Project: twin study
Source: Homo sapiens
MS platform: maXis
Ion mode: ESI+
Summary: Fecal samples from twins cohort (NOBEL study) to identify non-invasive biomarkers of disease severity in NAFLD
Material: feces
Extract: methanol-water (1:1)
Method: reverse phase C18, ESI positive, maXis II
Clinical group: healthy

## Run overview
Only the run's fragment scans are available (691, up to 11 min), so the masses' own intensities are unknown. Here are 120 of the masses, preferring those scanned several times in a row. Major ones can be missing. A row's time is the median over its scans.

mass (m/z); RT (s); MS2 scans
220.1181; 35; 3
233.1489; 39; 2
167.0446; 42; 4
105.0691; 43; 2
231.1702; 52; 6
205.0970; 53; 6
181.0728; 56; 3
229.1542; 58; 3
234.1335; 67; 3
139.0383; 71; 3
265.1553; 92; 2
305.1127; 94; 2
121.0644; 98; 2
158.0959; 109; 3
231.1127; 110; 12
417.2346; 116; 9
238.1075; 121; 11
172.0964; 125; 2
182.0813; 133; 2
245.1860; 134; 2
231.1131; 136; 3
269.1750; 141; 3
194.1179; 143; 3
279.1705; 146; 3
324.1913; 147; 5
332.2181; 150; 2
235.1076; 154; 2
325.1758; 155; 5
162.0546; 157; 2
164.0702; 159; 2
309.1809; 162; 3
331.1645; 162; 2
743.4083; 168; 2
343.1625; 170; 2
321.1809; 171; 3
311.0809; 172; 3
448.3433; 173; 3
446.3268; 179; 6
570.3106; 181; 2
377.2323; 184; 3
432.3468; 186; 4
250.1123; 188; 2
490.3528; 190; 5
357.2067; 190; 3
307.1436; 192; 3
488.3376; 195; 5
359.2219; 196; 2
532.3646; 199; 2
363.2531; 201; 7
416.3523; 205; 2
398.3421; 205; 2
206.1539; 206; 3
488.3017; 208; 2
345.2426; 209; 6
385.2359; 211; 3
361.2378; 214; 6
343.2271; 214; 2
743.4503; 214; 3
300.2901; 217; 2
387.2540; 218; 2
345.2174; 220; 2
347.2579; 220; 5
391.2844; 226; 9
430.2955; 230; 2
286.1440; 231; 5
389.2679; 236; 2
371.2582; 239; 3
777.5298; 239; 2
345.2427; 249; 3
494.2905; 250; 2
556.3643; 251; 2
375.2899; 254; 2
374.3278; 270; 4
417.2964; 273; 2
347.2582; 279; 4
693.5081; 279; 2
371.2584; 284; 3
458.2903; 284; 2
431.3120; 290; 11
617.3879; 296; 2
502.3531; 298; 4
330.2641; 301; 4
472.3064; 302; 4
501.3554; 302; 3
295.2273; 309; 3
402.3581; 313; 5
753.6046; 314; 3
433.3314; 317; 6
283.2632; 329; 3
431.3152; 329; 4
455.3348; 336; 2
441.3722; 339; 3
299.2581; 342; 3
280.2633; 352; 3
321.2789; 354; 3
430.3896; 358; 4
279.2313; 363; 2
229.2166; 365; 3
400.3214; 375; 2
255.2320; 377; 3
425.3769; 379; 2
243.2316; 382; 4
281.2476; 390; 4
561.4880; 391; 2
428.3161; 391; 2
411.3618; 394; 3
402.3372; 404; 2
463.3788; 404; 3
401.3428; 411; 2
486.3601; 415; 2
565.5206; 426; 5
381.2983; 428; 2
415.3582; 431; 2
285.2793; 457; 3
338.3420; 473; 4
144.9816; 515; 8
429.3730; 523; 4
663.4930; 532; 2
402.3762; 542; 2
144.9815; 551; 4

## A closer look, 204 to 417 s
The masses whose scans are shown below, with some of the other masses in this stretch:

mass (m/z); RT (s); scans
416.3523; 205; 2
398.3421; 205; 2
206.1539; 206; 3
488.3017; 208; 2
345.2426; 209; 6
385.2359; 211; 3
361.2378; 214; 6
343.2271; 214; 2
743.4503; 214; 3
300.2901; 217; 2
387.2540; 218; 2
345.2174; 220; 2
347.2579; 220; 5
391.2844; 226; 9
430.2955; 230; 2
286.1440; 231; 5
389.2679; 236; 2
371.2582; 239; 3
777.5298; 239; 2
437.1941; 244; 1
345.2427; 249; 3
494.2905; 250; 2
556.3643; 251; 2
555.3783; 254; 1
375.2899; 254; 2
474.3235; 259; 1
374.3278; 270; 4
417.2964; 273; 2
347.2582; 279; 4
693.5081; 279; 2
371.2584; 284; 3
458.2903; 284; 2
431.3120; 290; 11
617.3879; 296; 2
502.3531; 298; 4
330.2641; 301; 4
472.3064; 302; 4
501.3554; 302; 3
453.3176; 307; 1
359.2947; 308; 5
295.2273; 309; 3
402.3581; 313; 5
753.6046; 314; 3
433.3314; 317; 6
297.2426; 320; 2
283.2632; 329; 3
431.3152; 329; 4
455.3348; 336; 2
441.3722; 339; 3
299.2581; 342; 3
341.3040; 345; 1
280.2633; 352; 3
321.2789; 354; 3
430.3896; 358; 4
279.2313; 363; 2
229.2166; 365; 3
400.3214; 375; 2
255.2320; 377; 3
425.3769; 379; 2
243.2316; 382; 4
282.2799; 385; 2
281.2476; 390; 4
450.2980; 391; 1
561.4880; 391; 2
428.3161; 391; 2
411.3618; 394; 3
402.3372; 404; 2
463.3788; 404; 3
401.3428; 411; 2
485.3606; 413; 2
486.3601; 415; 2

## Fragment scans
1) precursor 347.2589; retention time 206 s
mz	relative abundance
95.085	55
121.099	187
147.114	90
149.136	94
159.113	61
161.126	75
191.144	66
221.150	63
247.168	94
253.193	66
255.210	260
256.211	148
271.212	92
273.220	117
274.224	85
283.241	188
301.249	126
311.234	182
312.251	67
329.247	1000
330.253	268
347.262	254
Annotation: Ion formula C22H35O3+; adduct and structure open. Class: Steroids and steroid derivatives.
Fragment ions: 95.085 = C7H11+; 247.168 = C16H23O2+; 255.210 = C19H27+ (C3H8O3 lost); 273.220 = C19H29O+ (C3H6O2 lost); 283.241 = C21H31+ (CH2O2 + H2O lost); 311.234 = C22H31O+ (2 H2O lost); 329.247 = C22H33O2+ (H2O lost)

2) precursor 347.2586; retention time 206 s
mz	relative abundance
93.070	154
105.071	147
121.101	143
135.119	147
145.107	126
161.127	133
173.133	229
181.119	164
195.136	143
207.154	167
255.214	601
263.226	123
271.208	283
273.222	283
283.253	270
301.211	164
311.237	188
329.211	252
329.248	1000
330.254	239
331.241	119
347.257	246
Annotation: Tentative composition C22H35O3+.

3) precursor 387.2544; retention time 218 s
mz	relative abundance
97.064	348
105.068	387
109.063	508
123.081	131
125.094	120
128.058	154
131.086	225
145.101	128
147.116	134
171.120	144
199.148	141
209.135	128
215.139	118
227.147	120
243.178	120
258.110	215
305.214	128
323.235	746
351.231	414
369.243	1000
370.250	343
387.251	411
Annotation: Likely formula C24H34O4 ([M+H]+, ion C24H35O4+). Class: Steroids and steroid derivatives. This scan alone may not settle the call.
Candidates for C24H34O4 [M+H]+, with the chance of each: 3,12-Dioxochol-4-en-24-oic Acid, CC(CCC(=O)O)C1CCC2C3CCC4=CC(=O)CCC4(C)C3CC(=O)C12C (37%); 7,12-Dioxochol-5-en-24-oic Acid, CC(CCC(=O)O)C1CCC2C3C(=O)C=C4CCCCC4(C)C3CC(=O)C12C (3%); not listed (60%)
Fragment ions: 97.064 = C6H9O+; 123.081 = C8H11O+; 131.086 = C10H11+; 145.101 = C11H13+; 147.116 = C11H15+; 199.148 = C15H19+; 323.235 = C23H31O+ (CH2O2 + H2O lost); 351.231 = C24H31O2+ (2 H2O lost); 369.243 = C24H33O3+ (H2O lost); 370.250 = C24H34O3+•; 387.251 = precursor

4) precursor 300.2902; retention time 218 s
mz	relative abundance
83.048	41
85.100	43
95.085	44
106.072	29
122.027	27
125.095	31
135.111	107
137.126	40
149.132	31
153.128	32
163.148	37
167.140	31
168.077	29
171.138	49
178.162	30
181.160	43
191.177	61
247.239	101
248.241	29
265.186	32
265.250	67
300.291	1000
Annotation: Tentative composition C18H38NO2+.

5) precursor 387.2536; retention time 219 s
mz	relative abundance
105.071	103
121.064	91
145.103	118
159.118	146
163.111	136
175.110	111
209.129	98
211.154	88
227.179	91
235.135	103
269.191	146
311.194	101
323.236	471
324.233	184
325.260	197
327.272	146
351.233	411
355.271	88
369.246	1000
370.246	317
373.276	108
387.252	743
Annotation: Tentative composition C24H35O4+.

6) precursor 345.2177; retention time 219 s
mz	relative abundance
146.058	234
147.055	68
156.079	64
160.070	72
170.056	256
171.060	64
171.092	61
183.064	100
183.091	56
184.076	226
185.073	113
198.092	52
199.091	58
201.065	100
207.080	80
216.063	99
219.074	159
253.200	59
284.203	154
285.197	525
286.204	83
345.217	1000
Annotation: Precursor loses C2H4O2 to 285.197.

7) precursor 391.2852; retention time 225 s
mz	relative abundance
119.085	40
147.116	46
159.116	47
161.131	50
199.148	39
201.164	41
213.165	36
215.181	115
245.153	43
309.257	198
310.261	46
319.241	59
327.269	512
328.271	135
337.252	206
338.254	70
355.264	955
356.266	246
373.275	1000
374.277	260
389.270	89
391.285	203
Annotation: [M+H]+ of C24H38O4. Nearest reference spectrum 12-Ketolithocholic acid, CC(CCC(=O)O)C1CCC2C3CCC4CC(O)CCC4(C)C3CC(=O)C12C; the fit is partial, so an isomer is as likely. Class: Lipids and lipid-like molecules / Steroids and steroid derivatives.
Fragment ions: 161.131 = C12H17+; 199.148 = C15H19+; 201.164 = C15H21+; 213.165 = C16H21+; 245.153 = C16H21O2+; 309.257 = C23H33+; 319.241 = C24H31+; 327.269 = C23H35O+ (CH2O2 + H2O lost); 337.252 = C24H33O+ (3 H2O lost); 355.264 = C24H35O2+ (2 H2O lost); 373.275 = C24H37O3+ (H2O lost); 391.285 = precursor

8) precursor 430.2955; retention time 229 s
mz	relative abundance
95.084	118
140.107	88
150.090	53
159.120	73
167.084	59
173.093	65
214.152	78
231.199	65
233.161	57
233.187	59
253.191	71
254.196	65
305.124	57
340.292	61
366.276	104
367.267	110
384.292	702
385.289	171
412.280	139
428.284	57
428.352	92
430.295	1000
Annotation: Tentative composition C26H40NO4+. This scan alone may not settle the call.

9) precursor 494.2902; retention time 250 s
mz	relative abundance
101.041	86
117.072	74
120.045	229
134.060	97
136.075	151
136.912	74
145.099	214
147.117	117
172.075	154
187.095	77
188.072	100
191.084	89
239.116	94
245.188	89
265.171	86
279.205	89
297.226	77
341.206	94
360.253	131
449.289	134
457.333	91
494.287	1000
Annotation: Low-mass fragments fit 147.117 C11H15+.

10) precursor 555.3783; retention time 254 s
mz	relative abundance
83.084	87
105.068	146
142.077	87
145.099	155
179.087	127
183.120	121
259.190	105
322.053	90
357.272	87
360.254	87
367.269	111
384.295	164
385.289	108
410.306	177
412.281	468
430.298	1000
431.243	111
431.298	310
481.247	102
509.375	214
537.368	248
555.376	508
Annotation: Precursor loses H2O to 537.368, CH2O2 to 509.375.

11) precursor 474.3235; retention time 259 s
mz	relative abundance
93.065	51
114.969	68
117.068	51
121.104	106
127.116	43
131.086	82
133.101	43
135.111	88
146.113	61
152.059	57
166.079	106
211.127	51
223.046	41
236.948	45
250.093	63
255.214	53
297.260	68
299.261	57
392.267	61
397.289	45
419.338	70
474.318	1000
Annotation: Low-mass fragments fit 133.101 C10H13+, 131.086 C10H11+.

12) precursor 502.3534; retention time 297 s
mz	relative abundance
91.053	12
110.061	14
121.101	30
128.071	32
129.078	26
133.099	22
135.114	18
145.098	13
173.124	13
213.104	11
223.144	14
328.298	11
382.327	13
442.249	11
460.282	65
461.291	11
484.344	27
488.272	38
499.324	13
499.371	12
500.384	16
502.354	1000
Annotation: Precursor loses H2O to 484.344. Low-mass fragments fit 128.071 C6H10NO2+, 121.101 C9H13+, 110.061 C6H8NO+.

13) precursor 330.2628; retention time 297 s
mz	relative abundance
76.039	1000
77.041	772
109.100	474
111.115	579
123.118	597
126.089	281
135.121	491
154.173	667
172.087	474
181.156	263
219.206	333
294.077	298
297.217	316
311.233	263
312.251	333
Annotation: Likely formula C18H35NO4 ([M+H]+, ion C18H36NO4+).

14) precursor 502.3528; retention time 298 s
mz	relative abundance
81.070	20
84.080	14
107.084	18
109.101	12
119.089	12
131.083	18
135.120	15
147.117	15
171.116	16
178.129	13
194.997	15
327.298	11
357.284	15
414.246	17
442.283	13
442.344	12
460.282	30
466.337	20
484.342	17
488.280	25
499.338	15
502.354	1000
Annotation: Precursor loses H2O to 484.342. Low-mass fragments fit 171.116 C13H15+, 147.117 C11H15+, 109.101 C8H13+, 84.080 C5H10N+, 81.070 C6H9+.

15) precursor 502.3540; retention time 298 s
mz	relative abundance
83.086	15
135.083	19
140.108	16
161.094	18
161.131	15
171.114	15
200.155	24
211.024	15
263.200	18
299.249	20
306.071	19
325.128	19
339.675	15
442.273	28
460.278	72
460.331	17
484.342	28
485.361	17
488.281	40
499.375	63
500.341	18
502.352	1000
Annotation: Precursor loses H2O to 484.342. Low-mass fragments fit 83.086 C6H11+.

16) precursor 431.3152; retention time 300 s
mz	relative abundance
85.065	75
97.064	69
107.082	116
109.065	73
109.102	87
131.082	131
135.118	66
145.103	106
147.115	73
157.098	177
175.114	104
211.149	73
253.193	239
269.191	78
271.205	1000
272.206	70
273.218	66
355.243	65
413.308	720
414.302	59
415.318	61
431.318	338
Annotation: Ion formula C27H43O4+; adduct and structure open. This scan alone may not settle the call.

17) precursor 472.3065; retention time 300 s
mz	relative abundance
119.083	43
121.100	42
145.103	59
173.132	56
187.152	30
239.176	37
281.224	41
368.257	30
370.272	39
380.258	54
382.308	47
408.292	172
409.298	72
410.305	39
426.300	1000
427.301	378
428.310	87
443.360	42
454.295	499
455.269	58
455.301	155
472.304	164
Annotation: Likely formula C28H41NO5 ([M+H]+, ion C28H42NO5+).
Fragment ions: 121.100 = C9H13+; 173.132 = C13H17+; 380.258 = C25H34NO2+ (C3H8O3 lost); 382.308 = C26H40NO+ (C2H2O4 lost); 426.300 = C27H40NO3+ (CH2O2 lost); 454.295 = C28H40NO4+ (H2O lost); 472.304 = precursor

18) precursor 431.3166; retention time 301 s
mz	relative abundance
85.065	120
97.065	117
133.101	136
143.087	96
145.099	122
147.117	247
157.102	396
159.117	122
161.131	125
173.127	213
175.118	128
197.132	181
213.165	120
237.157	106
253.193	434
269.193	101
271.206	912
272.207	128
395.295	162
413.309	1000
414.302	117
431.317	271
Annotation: Ion formula C27H43O4+; adduct and structure open.
Fragment ions: 85.065 = C5H9O+; 97.065 = C6H9O+; 133.101 = C10H13+; 147.117 = C11H15+; 159.117 = C12H15+; 161.131 = C12H17+; 197.132 = C15H17+; 253.193 = C19H25+; 271.206 = C19H27O+; 395.295 = C27H39O2+ (2 H2O lost); 431.317 = precursor

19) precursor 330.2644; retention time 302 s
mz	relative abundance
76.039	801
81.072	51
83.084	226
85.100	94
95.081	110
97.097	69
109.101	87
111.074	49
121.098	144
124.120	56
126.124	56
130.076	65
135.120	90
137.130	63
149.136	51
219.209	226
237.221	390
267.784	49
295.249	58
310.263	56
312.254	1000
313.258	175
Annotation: [M+H]+ of C18H35NO4; probably 3-hydroxyhexadecanoyl glycine, CCCCCCCCCCCCCC(O)CC(=O)NCC(=O)O or a near isomer. Class: Carboxylic acids and derivatives.
Fragment ions: 76.039 = C2H6NO2+; 85.100 = C6H13+; 109.101 = C8H13+; 219.209 = C16H27+; 237.221 = C16H29O+ (C2H7NO3 lost); 312.254 = C18H34NO3+ (H2O lost)

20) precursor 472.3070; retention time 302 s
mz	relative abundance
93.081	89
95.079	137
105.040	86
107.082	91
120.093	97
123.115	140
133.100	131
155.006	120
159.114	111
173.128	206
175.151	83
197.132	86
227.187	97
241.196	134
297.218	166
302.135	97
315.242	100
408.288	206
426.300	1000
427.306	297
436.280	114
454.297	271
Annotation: Tentative composition C28H42NO5+. This scan alone may not settle the call.
Fragment ions: 133.100 = C10H13+; 197.132 = C15H17+; 241.196 = C18H25+; 408.288 = C27H38NO2+ (CH2O2 + H2O lost); 426.300 = C27H40NO3+ (CH2O2 lost); 454.297 = C28H40NO4+ (H2O lost)

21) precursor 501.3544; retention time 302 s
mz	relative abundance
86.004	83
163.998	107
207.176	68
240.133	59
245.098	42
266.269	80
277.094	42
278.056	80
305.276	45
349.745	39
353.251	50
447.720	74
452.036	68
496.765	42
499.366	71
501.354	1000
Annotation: Tentative composition C29H50NaO5+. This ion alone may not settle the call.

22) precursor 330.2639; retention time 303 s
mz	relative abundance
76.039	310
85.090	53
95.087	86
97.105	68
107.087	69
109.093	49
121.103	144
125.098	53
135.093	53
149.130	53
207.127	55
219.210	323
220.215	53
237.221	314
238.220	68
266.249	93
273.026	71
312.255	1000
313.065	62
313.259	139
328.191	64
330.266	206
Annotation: Ion formula C18H36NO4+; adduct and structure open. Class: Carboxylic acids and derivatives. This scan alone may not settle the call.
Candidates for C18H35NO4 [M+H]+, with the chance of each: 3-hydroxyhexadecanoyl glycine, CCCCCCCCCCCCCC(O)CC(=O)NCC(=O)O (28%); not listed (72%)
Fragment ions: 76.039 = C2H6NO2+; 219.210 = C16H27+; 237.221 = C16H29O+ (C2H7NO3 lost); 312.255 = C18H34NO3+ (H2O lost); 330.266 = precursor

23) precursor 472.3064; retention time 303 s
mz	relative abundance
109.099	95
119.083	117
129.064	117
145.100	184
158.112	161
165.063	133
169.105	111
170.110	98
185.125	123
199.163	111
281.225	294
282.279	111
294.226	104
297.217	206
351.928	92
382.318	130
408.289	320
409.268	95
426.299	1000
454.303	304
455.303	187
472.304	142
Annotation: Ion formula C28H42NO5+; adduct and structure open.
Fragment ions: 145.100 = C11H13+; 281.225 = C21H29+; 282.279 = C18H36NO+; 294.226 = C14H32NO5+; 408.289 = C27H38NO2+ (CH2O2 + H2O lost); 426.299 = C27H40NO3+ (CH2O2 lost); 455.303 = C28H41NO4+•; 472.304 = precursor

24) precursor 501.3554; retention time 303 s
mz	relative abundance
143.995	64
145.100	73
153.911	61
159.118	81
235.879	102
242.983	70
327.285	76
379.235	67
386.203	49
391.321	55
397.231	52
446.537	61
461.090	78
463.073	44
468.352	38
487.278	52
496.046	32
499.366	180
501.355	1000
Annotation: Tentative composition C29H50NaO5+. This ion alone may not settle the call.

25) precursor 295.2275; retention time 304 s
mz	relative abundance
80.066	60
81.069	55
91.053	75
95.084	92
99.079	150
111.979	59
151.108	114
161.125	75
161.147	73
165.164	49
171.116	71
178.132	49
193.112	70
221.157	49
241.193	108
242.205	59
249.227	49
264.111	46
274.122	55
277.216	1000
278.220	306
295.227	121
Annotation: Ion formula C18H31O3+; adduct and structure open.
Fragment ions: 81.069 = C6H9+; 91.053 = C7H7+; 95.084 = C7H11+; 99.079 = C6H11O+; 165.164 = C12H21+; 277.216 = C18H29O2+ (H2O lost); 295.227 = precursor

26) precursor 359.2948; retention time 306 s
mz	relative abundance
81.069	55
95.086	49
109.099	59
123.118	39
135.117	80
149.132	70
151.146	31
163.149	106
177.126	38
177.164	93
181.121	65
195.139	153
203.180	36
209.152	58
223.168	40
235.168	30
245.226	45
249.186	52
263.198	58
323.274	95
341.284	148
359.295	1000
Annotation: [M+H-H2O]+ of C24H40O3; best candidate, uncertain: Lithocholic acid, CC(CCC(=O)O)C1CCC2C3CCC4CC(O)CCC4(C)C3CCC12C. Class: Steroids and steroid derivatives.
Candidates for C24H40O3 [M+H-H2O]+, with the chance of each: Lithocholic acid, CC(CCC(=O)O)C1CCC2C3CCC4CC(O)CCC4(C)C3CCC12C (51%); CC(CCC(=O)O)C1CCC2C3CCC4(O)CCCCC4(C)C3CCC12C (4%); CC(CCC(=O)O)C1CCC2C3CCC4CCCC(O)C4(C)C3CCC12C (4%); not listed (41%)
Fragment ions: 81.069 = C6H9+; 95.086 = C7H11+; 123.118 = C9H15+; 135.117 = C10H15+; 149.132 = C11H17+; 177.126 = C12H17O+; 177.164 = C13H21+; 181.121 = C11H17O2+; 203.180 = C15H23+; 209.152 = C13H21O2+; 223.168 = C14H23O2+; 235.168 = C15H23O2+; 245.226 = C18H29+; 323.274 = C24H35+ (2 H2O lost); 341.284 = C24H37O+ (H2O lost); 359.295 = precursor

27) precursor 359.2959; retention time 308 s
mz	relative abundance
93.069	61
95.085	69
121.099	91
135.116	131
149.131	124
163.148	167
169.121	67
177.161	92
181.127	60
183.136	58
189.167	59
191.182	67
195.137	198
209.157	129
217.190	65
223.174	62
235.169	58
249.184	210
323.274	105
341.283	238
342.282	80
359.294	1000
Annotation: [M+H-H2O]+ of C24H40O3; best candidate, uncertain: Lithocholic acid, CC(CCC(=O)O)C1CCC2C3CCC4CC(O)CCC4(C)C3CCC12C. Class: Steroids and steroid derivatives.
Candidates for C24H40O3 [M+H-H2O]+, with the chance of each: Lithocholic acid, CC(CCC(=O)O)C1CCC2C3CCC4CC(O)CCC4(C)C3CCC12C (51%); CC(CCC(=O)O)C1CCC2C3CCC4(O)CCCCC4(C)C3CCC12C (4%); CC(CCC(=O)O)C1CCC2C3CCC4CCCC(O)C4(C)C3CCC12C (4%); not listed (41%)
Fragment ions: 93.069 = C7H9+; 95.085 = C7H11+; 135.116 = C10H15+; 163.148 = C12H19+; 195.137 = C12H19O2+; 235.169 = C15H23O2+; 249.184 = C16H25O2+; 323.274 = C24H35+ (2 H2O lost); 341.283 = C24H37O+ (H2O lost); 359.294 = precursor

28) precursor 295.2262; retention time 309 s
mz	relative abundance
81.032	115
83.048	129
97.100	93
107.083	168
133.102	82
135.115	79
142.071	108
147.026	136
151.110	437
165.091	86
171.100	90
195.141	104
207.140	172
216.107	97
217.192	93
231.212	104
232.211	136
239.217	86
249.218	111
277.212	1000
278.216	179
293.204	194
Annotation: Ion formula C18H31O3+; adduct and structure open. This scan alone may not settle the call.

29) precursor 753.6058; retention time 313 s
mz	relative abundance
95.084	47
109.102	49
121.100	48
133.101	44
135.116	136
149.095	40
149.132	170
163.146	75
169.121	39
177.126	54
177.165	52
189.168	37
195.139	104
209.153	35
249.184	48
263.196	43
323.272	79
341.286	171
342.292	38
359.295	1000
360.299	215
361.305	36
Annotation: Ion formula C48H81O6+; adduct and structure open. Class: Steroids and steroid derivatives.
Fragment ions: 109.102 = C8H13+; 121.100 = C9H13+; 133.101 = C10H13+; 135.116 = C10H15+; 149.132 = C11H17+; 177.126 = C12H17O+; 195.139 = C12H19O2+; 249.184 = C16H25O2+; 323.272 = C24H35+; 359.295 = C24H39O2+

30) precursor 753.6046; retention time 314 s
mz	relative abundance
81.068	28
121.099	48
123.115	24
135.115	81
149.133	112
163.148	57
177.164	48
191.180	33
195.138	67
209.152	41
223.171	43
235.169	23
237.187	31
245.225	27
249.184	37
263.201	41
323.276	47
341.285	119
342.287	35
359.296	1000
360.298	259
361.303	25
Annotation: Ion formula C48H81O6+; adduct and structure open. Class: Steroids and steroid derivatives.
Fragment ions: 149.133 = C11H17+; 163.148 = C12H19+; 177.164 = C13H21+; 195.138 = C12H19O2+; 209.152 = C13H21O2+; 263.201 = C17H27O2+; 341.285 = C24H37O+; 359.296 = C24H39O2+

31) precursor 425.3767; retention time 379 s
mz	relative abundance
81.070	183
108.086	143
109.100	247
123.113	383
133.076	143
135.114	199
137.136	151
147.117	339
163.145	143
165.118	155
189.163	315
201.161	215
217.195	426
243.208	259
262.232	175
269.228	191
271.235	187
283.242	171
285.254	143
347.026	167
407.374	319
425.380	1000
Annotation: Low-mass fragments fit 147.117 C11H15+, 81.070 C6H9+.

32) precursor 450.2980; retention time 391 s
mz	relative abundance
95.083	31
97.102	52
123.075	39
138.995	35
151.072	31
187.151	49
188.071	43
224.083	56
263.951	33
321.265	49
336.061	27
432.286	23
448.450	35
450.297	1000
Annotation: Tentative composition C27H41NNaO3+. This ion alone may not settle the call.
Fragment ions: 97.102 = C7H13+; 151.072 = C7H12NaO2+; 188.071 = C11H10NO2+; 224.083 = C15H12O2+•; 432.286 = C27H39NNaO2+ (H2O lost); 450.297 = precursor

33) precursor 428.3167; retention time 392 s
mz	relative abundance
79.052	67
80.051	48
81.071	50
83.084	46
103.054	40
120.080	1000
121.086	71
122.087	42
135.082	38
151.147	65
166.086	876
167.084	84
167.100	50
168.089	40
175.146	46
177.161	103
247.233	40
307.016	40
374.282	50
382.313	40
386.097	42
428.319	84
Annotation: A weak lead: FA 18:2 amide of phenylalanine, C27H41NO3, [M+H]+.
Fragment ions: 81.071 = C6H9+; 103.054 = C8H7+; 120.080 = C8H10N+; 151.147 = C11H19+; 166.086 = C9H12NO2+; 374.282 = C27H36N+ (3 H2O lost); 428.319 = precursor

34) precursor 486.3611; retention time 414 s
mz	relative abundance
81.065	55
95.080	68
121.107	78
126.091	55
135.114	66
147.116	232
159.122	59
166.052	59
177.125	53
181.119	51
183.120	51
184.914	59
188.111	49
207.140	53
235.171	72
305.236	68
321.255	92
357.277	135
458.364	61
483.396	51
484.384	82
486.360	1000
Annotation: Precursor loses CO to 458.364. Low-mass fragments fit 147.116 C11H15+.

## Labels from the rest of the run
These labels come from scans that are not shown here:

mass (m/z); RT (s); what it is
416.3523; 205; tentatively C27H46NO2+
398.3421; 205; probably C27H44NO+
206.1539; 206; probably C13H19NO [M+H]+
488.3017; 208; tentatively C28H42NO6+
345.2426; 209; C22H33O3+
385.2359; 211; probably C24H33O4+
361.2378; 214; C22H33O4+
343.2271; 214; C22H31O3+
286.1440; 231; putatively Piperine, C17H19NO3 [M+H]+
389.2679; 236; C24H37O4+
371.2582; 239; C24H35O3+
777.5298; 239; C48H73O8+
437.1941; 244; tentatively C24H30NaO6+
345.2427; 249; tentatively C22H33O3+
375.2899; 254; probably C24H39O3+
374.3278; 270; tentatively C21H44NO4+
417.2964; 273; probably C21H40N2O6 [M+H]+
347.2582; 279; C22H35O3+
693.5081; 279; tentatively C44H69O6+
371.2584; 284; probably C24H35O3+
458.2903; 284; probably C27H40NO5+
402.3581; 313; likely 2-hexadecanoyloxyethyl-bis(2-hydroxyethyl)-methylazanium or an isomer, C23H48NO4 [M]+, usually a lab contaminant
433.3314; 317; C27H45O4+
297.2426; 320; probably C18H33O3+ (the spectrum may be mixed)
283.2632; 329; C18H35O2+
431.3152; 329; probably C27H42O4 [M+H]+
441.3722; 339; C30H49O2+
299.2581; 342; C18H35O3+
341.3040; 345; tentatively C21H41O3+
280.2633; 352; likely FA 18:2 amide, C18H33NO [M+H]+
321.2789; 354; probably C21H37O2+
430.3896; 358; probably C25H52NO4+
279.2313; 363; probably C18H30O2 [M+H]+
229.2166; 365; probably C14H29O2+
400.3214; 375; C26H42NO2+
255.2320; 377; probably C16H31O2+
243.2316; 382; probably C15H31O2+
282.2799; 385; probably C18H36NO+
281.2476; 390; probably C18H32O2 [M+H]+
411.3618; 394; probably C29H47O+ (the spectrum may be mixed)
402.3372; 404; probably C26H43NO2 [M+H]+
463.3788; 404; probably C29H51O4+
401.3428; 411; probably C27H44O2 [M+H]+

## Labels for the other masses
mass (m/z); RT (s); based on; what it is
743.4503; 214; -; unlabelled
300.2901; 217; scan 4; tentatively C18H38NO2+
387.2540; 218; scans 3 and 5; probably C24H34O4 [M+H]+
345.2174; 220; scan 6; unlabelled
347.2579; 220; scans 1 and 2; C22H35O3+
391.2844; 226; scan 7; tentatively 12-Ketolithocholic acid or an isomer, C24H38O4 [M+H]+
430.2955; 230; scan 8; tentatively C26H40NO4+
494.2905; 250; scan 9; unlabelled
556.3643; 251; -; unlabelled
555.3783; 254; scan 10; unlabelled
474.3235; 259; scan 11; unlabelled
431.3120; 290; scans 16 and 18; probably C27H43O4+
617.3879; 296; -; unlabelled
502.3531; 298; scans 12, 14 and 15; unlabelled
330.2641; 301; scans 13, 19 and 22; likely 3-hydroxyhexadecanoyl glycine or an isomer, C18H35NO4 [M+H]+
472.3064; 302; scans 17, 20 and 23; probably C28H41NO5 [M+H]+
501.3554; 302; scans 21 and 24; tentatively C29H50NaO5+
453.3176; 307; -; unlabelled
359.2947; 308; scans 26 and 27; tentatively Lithocholic acid, C24H40O3 [M+H-H2O]+
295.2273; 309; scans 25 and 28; C18H31O3+
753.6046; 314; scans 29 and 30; C48H81O6+
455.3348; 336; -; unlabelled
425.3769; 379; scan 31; unlabelled
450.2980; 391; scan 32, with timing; probably [M+Na]+ of the molecule that gives 428.3161 (tentatively FA 18:2 amide of phenylalanine)
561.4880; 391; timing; probably [2M+H]+ of the molecule that gives 281.2476 (C18H32O2)
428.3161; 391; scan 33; tentatively FA 18:2 amide of phenylalanine, C27H41NO3 [M+H]+
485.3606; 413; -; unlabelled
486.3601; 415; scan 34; unlabelled

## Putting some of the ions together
- At 390 s, 2 masses probably come from one molecule, C18H32O2: 281.2476 [M+H]+ and 561.4880 [2M+H]+.
- At 391 s, 2 masses probably come from one molecule, tentatively FA 18:2 amide of phenylalanine (C27H41NO3): 428.3161 [M+H]+ and 450.2980 [M+Na]+.